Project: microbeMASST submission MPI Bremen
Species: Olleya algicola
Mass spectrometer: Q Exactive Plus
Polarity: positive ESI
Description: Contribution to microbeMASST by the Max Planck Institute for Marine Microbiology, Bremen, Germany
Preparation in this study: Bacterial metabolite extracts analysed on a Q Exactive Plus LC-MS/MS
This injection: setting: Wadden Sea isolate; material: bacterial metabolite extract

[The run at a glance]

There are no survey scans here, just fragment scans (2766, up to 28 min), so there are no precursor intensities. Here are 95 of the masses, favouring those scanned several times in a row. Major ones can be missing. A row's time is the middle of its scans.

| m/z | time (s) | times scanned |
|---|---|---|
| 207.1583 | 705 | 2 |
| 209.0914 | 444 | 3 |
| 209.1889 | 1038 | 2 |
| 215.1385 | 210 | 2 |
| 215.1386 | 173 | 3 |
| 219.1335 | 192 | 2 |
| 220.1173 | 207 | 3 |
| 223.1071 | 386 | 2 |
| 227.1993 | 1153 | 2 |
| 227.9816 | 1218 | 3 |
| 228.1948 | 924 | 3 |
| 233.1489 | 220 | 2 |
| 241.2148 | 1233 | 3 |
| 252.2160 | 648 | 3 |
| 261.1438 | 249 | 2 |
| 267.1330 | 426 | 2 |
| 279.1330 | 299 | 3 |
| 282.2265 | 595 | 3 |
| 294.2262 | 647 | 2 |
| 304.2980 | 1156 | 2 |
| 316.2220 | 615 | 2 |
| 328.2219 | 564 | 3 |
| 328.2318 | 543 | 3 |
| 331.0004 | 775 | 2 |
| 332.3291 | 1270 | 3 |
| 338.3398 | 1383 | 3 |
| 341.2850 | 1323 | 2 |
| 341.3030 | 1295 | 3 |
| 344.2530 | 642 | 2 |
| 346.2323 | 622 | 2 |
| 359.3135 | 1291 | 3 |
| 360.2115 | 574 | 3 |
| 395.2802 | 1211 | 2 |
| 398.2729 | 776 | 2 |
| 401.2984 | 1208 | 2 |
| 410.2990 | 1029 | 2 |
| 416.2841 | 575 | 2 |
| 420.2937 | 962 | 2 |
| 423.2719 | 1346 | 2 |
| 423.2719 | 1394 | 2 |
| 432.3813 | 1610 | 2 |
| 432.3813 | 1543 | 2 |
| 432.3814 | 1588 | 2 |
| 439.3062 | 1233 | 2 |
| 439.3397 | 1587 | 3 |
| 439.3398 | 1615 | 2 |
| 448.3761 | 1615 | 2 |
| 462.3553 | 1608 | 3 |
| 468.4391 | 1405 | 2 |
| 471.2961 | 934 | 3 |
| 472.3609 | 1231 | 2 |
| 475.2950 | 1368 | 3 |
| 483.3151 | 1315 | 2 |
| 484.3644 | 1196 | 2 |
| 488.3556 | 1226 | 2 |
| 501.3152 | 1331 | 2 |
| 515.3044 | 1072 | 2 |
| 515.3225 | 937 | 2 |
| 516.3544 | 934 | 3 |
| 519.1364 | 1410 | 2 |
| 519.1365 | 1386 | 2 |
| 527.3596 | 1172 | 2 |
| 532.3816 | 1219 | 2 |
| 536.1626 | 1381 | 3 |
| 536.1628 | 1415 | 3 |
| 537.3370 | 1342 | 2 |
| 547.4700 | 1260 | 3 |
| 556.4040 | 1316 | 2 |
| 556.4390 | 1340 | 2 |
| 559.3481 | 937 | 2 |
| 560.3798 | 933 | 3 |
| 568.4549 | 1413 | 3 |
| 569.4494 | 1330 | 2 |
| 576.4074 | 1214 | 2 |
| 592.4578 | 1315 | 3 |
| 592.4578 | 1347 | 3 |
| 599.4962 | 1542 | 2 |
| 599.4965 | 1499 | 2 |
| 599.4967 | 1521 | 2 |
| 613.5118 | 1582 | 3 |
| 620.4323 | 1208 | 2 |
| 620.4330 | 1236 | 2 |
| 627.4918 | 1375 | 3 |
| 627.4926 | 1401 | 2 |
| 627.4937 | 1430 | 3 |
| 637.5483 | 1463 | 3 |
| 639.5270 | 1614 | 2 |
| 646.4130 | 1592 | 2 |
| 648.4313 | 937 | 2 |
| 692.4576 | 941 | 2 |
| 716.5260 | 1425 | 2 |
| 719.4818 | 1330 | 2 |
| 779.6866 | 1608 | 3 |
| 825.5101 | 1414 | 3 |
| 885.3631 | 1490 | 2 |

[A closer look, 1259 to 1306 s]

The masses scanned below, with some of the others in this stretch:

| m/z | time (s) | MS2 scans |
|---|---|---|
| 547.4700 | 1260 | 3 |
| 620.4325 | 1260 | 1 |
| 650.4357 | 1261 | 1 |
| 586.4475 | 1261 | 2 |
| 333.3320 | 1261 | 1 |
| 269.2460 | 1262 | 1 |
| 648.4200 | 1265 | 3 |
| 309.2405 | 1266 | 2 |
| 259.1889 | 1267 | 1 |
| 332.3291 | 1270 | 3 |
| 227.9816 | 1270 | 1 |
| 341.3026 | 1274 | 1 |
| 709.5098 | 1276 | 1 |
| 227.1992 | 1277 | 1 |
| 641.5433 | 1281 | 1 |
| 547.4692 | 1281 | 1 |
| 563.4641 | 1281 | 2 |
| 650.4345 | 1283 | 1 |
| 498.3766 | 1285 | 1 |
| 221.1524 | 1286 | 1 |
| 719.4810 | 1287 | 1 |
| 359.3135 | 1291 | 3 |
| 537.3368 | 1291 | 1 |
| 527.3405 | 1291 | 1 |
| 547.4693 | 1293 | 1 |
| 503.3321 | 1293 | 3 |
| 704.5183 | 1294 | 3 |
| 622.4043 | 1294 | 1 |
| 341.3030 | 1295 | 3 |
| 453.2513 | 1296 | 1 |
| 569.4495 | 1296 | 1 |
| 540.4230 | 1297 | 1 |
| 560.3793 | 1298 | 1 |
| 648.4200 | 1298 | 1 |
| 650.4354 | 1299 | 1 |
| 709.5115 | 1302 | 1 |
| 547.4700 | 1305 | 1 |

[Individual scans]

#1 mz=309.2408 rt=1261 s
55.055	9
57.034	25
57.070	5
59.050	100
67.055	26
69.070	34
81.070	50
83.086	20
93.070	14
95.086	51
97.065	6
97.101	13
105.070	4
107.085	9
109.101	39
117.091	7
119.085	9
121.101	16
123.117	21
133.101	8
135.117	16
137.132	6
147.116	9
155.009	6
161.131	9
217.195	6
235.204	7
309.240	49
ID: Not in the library, but it fragments like FA 20:3 offset by +1.9793 = +O -CH2. That gives C19H32O3 ([M+H]+). The link is tentative.
Fragment ions: 55.055 = C4H7+; 57.034 = C3H5O+; 57.070 = C4H9+; 59.050 = C3H7O+; 67.055 = C5H7+; 69.070 = C5H9+; 81.070 = C6H9+; 83.086 = C6H11+; 93.070 = C7H9+; 95.086 = C7H11+; 97.065 = C6H9O+; 97.101 = C7H13+; 105.070 = C8H9+; 107.085 = C8H11+; 109.101 = C8H13+; 119.085 = C9H11+; 121.101 = C9H13+; 123.117 = C9H15+; 133.101 = C10H13+; 135.117 = C10H15+; 137.132 = C10H17+; 147.116 = C11H15+; 309.240 = precursor

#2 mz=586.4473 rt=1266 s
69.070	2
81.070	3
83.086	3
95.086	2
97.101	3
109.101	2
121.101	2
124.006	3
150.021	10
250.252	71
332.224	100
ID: The ion is C33H64NO5S+. Class: Fatty Acyls.
Structure candidates, most likely first: CC(C)CCCCCCCCCC=CC(O)C(CS(=O)(=O)O)NC(=O)C(O)CCCCCCCCCCCC(C)C as [M+H-H2O]+ (in silico) 17%; CCCCCCC=CCCCCCCCC(=O)NC(CS(=O)(=O)O)C(O)C=CCCCCCCCCCCCC as [M+H]+ 6%; none of these 77%
Fragment ions: 150.021 = C4H8NO3S+; 250.252 = C17H32N+; 332.224 = C17H34NO3S+

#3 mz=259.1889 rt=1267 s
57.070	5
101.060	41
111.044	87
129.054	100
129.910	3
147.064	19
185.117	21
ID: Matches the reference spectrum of dibutyladipate. Formula C14H26O4, ion [M+H]+, structure CCCCOC(=O)CCCCC(=O)OCCCC. Class: Fatty Acyls.
Fragment ions: 101.060 = C5H9O2+ (piece *C(=O)OCCCC); 111.044 = C6H7O2+; 129.054 = C6H9O3+; 147.064 = C6H11O4+; 185.117 = C10H17O3+ (piece *C(=O)CCCCC(=O)OCCCC)

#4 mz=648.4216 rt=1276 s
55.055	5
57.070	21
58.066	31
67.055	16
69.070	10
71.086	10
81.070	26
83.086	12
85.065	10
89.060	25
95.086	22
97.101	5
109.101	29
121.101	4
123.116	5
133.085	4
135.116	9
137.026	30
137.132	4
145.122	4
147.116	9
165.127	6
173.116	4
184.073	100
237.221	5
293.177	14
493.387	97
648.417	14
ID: Likely formula C33H62NO9P ([M+H]+, ion C33H63NO9P+). Class: Glycerophospholipids.
Structure candidates for C33H62NO9P [M+H]+, most likely first: CCCCCCCCC=CCCCCCCCC(=O)OCC(COP(=O)(O)OCCNC)OC(=O)CCCCCCCC=O (in silico) 15%; none of these 85%
Fragment ions: 55.055 = C4H7+; 57.070 = C4H9+; 58.066 = C3H8N+; 67.055 = C5H7+; 69.070 = C5H9+; 71.086 = C5H11+; 81.070 = C6H9+; 83.086 = C6H11+; 85.065 = C5H9O+; 95.086 = C7H11+; 97.101 = C7H13+; 109.101 = C8H13+; 121.101 = C9H13+; 123.116 = C9H15+; 135.116 = C10H15+; 137.132 = C10H17+; 145.122 = C8H17O2+; 147.116 = C11H15+; 165.127 = C11H17O+; 173.116 = C9H17O3+; 184.073 = C5H15NO4P+; 237.221 = C16H29O+; 293.177 = C20H23NO+•; 493.387 = C30H53O5+; 648.417 = precursor

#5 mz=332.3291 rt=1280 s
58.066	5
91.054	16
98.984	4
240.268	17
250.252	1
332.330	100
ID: The ion is C23H42N+. Class: Benzene and substituted derivatives.
Fragment ions: 58.066 = C3H8N+; 91.054 = C7H7+; 240.268 = C16H34N+ (C7H8 lost); 250.252 = C17H32N+ (C6H10 lost); 332.330 = precursor

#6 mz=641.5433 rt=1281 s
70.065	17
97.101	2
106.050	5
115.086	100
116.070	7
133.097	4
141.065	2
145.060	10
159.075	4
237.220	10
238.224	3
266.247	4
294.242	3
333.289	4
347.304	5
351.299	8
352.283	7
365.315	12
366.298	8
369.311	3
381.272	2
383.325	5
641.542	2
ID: Likely formula C37H72N2O6 ([M+H]+, ion C37H73N2O6+). Class: Carboxylic acids and derivatives.
Structure candidates for C37H72N2O6 [M+H]+, most likely first: CC(C)CCCCCCCCCCCC(CC(=O)NC(CCCN)C(=O)O)OC(=O)CC(O)CCCCCCCCCC(C)C (in silico) 12%; CC(C)CCCCCCCCCCCC(O)CC(=O)NC(CCCN)C(=O)OC(CCCCCCCCCC(C)C)CC(=O)O (in silico) 4%; none of these 84%
Fragment ions: 70.065 = C4H8N+; 106.050 = C3H8NO3+; 115.086 = C5H11N2O+; 116.070 = C5H10NO2+; 133.097 = C5H13N2O2+; 145.060 = C5H9N2O3+; 237.220 = C16H29O+; 266.247 = C17H32NO+; 347.304 = C22H39N2O+; 351.299 = C21H39N2O2+; 352.283 = C21H38NO3+; 365.315 = C22H41N2O2+; 383.325 = C22H43N2O3+; 641.542 = precursor

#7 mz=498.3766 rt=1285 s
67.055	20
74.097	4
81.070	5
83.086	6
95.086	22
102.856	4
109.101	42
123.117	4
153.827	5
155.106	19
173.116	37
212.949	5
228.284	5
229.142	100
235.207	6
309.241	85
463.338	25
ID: Likely formula C28H48O6 ([M+NH4]+, ion C28H52NO6+). Class: Glycerolipids.
Fragment ions: 67.055 = C5H7+; 81.070 = C6H9+; 83.086 = C6H11+; 95.086 = C7H11+; 109.101 = C8H13+; 123.117 = C9H15+; 155.106 = C9H15O2+; 173.116 = C9H17O3+; 229.142 = C12H21O4+; 309.241 = C19H33O3+

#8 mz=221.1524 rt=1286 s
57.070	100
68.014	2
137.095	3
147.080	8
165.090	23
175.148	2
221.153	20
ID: The ion is C14H21O2+. Class: Prenol lipids.
Fragment ions: 57.070 = C4H9+; 147.080 = C10H11O+ (C4H10O lost); 165.090 = C10H13O2+ (C4H8 lost); 221.153 = precursor

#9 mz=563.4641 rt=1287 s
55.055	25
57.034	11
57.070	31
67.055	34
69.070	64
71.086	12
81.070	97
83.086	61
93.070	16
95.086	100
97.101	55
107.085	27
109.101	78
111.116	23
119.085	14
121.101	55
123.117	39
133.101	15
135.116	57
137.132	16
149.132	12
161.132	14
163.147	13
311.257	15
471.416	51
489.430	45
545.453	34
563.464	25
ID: Best ion formula, uncertain: C35H63O5+.
Fragment ions: 55.055 = C4H7+; 57.034 = C3H5O+; 57.070 = C4H9+; 67.055 = C5H7+; 69.070 = C5H9+; 71.086 = C5H11+; 81.070 = C6H9+; 83.086 = C6H11+; 93.070 = C7H9+; 95.086 = C7H11+; 97.101 = C7H13+; 107.085 = C8H11+; 109.101 = C8H13+; 111.116 = C8H15+; 119.085 = C9H11+; 121.101 = C9H13+; 123.117 = C9H15+; 133.101 = C10H13+; 135.116 = C10H15+; 137.132 = C10H17+; 149.132 = C11H17+; 161.132 = C12H17+; 163.147 = C12H19+; 311.257 = C19H35O3+; 471.416 = C32H55O2+ (C3H8O3 lost); 489.430 = C32H57O3+ (C3H6O2 lost); 545.453 = C35H61O4+ (H2O lost); 563.464 = precursor

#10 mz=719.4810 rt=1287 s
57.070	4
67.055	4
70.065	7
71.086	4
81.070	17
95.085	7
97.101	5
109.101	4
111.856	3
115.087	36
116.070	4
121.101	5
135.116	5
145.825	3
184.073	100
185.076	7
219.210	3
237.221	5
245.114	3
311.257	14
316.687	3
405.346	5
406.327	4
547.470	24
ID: Small ions: 135.116 C10H15+, 115.087 C5H11N2O+, 95.085 C7H11+, 81.070 C6H9+, 70.065 C4H8N+. Ranked ion formulas (unconfirmed): C40H67N2O9+ 0.16. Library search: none.

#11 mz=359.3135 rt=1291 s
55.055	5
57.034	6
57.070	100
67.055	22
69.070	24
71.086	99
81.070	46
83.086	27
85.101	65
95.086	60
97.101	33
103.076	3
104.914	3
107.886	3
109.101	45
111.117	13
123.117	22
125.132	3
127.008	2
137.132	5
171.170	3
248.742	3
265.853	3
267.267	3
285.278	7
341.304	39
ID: Lipid MG 18:0 (C21H42O4, [M+H]+), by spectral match. Class: monoacylglycerol.
Fragment ions: 55.055 = C4H7+; 57.034 = C3H5O+; 57.070 = C4H9+; 67.055 = C5H7+; 69.070 = C5H9+; 71.086 = C5H11+; 81.070 = C6H9+; 83.086 = C6H11+; 85.101 = C6H13+; 95.086 = C7H11+; 97.101 = C7H13+; 109.101 = C8H13+; 111.117 = C8H15+; 123.117 = C9H15+; 137.132 = C10H17+; 341.304 = C21H41O3+ (H2O lost)

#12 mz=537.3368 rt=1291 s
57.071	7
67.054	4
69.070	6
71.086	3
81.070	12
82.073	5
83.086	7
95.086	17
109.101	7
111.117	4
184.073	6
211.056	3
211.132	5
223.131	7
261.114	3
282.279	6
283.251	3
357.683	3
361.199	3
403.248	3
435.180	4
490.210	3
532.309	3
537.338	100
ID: Small ions: 111.117 C8H15+, 109.101 C8H13+, 95.086 C7H11+, 83.086 C6H11+, 81.070 C6H9+, 71.086 C5H11+, 69.070 C5H9+, 67.054 C5H7+, 57.071 C4H9+. No confident formula. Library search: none.

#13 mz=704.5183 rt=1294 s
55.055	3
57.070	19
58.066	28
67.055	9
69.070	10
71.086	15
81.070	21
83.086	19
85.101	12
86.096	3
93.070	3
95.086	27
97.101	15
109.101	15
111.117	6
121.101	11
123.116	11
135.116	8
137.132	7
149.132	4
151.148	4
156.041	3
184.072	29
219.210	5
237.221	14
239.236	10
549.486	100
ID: Likely formula C38H74NO8P ([M+H]+, ion C38H75NO8P+). Class: Glycerophospholipids.
Structure candidates for C38H74NO8P [M+H]+, most likely first: CCCCCCC=CCCCCCCCC(=O)OC(COC(=O)CCCCCCCCCCCCCCC)COP(=O)(O)OCCNC 45%; CCCCC=CCCCCCCCC(=O)OC(COC(=O)CCCCCCCCCCCCCCCCC)COP(=O)(O)OCCNC 3%; none of these 52%
Fragment ions: 57.070 = C4H9+; 58.066 = C3H8N+; 67.055 = C5H7+; 69.070 = C5H9+; 71.086 = C5H11+; 81.070 = C6H9+; 83.086 = C6H11+; 85.101 = C6H13+; 95.086 = C7H11+; 97.101 = C7H13+; 109.101 = C8H13+; 111.117 = C8H15+; 121.101 = C9H13+; 123.116 = C9H15+; 135.116 = C10H15+; 137.132 = C10H17+; 184.072 = C5H15NO4P+; 219.210 = C16H27+; 237.221 = C16H29O+; 239.236 = C16H31O+; 549.486 = C35H65O4+

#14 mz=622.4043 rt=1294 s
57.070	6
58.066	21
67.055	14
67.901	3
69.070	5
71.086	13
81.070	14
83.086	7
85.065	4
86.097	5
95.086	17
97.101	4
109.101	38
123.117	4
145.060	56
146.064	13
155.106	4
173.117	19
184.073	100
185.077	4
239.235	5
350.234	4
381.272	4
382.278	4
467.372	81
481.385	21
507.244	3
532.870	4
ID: The ion is C31H61NO9P+. Class: Glycerophospholipids.
Fragment ions: 57.070 = C4H9+; 58.066 = C3H8N+; 67.055 = C5H7+; 69.070 = C5H9+; 71.086 = C5H11+; 81.070 = C6H9+; 83.086 = C6H11+; 86.097 = C5H12N+; 95.086 = C7H11+; 109.101 = C8H13+; 123.117 = C9H15+; 155.106 = C9H15O2+; 173.117 = C9H17O3+; 184.073 = C5H15NO4P+; 467.372 = C28H51O5+

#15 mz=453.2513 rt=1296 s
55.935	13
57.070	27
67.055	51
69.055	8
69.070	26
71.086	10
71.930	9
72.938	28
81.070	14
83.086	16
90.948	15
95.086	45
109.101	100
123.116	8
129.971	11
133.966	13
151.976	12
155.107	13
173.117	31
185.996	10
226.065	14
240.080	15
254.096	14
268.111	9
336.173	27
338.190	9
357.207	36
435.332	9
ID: Small ions: 155.107 C9H15O2+, 123.116 C9H15+, 109.101 C8H13+, 95.086 C7H11+, 83.086 C6H11+, 81.070 C6H9+, 71.086 C5H11+, 69.070 C5H9+, 67.055 C5H7+, 57.070 C4H9+. Ranked ion formulas (unconfirmed): C30H33N2O2+ 0.37. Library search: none.

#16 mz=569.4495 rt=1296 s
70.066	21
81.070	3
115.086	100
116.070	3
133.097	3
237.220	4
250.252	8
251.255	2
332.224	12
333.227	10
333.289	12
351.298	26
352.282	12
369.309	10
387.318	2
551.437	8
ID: Formula only (level 4): C32H60N2O6, [M+H]+.
Fragment ions: 70.066 = C4H8N+; 115.086 = C5H11N2O+; 237.220 = C16H29O+; 250.252 = C17H32N+; 333.227 = C17H33O6+; 333.289 = C21H37N2O+; 351.298 = C21H39N2O2+; 369.309 = C21H41N2O3+

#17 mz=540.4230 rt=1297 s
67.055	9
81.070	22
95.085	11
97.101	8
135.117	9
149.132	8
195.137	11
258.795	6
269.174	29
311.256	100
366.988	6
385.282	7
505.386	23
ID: The ion is C31H58NO6+.

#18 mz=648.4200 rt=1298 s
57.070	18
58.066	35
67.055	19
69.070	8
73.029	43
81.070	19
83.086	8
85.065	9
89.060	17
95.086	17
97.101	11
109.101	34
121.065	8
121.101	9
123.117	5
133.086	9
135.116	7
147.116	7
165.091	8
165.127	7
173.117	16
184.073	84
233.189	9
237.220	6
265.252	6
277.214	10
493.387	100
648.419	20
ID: Likely formula C33H62NO9P ([M+H]+, ion C33H63NO9P+). Class: Glycerophospholipids.
Structure candidates for C33H62NO9P [M+H]+, most likely first: CCCCCCCCC=CCCCCCCCC(=O)OCC(COP(=O)(O)OCCNC)OC(=O)CCCCCCCC=O (in silico) 15%; none of these 85%
Fragment ions: 57.070 = C4H9+; 58.066 = C3H8N+; 67.055 = C5H7+; 69.070 = C5H9+; 73.029 = C3H5O2+; 81.070 = C6H9+; 83.086 = C6H11+; 85.065 = C5H9O+; 95.086 = C7H11+; 97.101 = C7H13+; 109.101 = C8H13+; 121.065 = C8H9O+; 121.101 = C9H13+; 123.117 = C9H15+; 135.116 = C10H15+; 147.116 = C11H15+; 165.091 = C10H13O2+; 165.127 = C11H17O+; 173.117 = C9H17O3+; 184.073 = C5H15NO4P+; 233.189 = C16H25O+; 237.220 = C16H29O+; 265.252 = C18H33O+; 493.387 = C30H53O5+; 648.419 = precursor

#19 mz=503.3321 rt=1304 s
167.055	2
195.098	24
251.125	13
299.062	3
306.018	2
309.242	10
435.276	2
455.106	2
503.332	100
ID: Likely formula C28H48O6 ([M+Na]+, ion C28H48NaO6+).
Fragment ions: 167.055 = C5H11O6+; 195.098 = C9H16NaO3+; 251.125 = C12H20NaO4+; 309.242 = C19H33O3+; 503.332 = precursor

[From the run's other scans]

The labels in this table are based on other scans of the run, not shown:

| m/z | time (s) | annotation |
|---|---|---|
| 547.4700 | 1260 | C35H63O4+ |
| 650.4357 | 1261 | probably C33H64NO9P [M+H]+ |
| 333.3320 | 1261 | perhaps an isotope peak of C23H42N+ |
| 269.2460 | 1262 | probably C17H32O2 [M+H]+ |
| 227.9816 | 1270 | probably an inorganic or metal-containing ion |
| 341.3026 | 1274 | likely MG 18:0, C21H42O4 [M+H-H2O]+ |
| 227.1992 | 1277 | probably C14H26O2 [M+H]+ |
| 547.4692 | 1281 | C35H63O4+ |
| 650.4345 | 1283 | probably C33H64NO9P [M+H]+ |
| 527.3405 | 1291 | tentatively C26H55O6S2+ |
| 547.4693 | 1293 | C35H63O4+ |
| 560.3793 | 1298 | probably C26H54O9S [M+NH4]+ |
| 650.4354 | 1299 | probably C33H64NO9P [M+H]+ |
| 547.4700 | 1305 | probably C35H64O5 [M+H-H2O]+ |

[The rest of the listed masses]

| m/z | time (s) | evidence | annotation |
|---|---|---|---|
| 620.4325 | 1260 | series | probably a PEG-type polymer or detergent, one of a series with steps of C2H4O |
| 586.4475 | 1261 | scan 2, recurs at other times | C33H64NO5S+ (perhaps background, or a peak's tail) |
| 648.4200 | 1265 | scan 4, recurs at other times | probably C33H62NO9P [M+H]+ (perhaps background, or a peak's tail) |
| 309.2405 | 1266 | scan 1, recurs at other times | probably C19H32O3 [M+H]+ (perhaps background, or a peak's tail) |
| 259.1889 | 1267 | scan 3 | putatively dibutyladipate, C14H26O4 [M+H]+, usually a lab contaminant |
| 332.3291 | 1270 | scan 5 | C23H42N+ |
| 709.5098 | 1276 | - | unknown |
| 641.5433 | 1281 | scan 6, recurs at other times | probably C37H72N2O6 [M+H]+ (perhaps background, or a peak's tail) |
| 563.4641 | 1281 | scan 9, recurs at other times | tentatively C35H63O5+ (perhaps background, or a peak's tail) |
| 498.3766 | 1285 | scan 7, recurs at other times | probably C28H48O6 [M+NH4]+ (perhaps background, or a peak's tail) |
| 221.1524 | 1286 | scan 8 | C14H21O2+ |
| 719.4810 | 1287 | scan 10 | unknown |
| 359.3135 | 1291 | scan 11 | putatively MG 18:0, C21H42O4 [M+H]+ |
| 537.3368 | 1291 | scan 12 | unknown |
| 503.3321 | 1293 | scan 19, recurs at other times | probably C28H48O6 [M+Na]+ (perhaps background, or a peak's tail) |
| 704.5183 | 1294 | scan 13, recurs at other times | probably C38H74NO8P [M+H]+ (perhaps background, or a peak's tail) |
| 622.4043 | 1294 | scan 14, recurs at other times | C31H61NO9P+ (perhaps background, or a peak's tail) |
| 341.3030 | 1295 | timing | probably [M+H-H2O]+ of the molecule that gives 359.3135 (putatively MG 18:0) |
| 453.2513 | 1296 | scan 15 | unknown |
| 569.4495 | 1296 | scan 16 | probably C32H60N2O6 [M+H]+ |
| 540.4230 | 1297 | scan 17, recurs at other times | probably C31H58NO6+ (perhaps background, or a peak's tail) |
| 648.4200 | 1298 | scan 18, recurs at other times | probably C33H62NO9P [M+H]+ (perhaps background, or a peak's tail) |
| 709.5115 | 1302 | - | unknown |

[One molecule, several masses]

- At 1291 s, 2 masses probably come from one molecule, putatively MG 18:0 (C21H42O4): 359.3135 [M+H]+ and 341.3030 [M+H-H2O]+.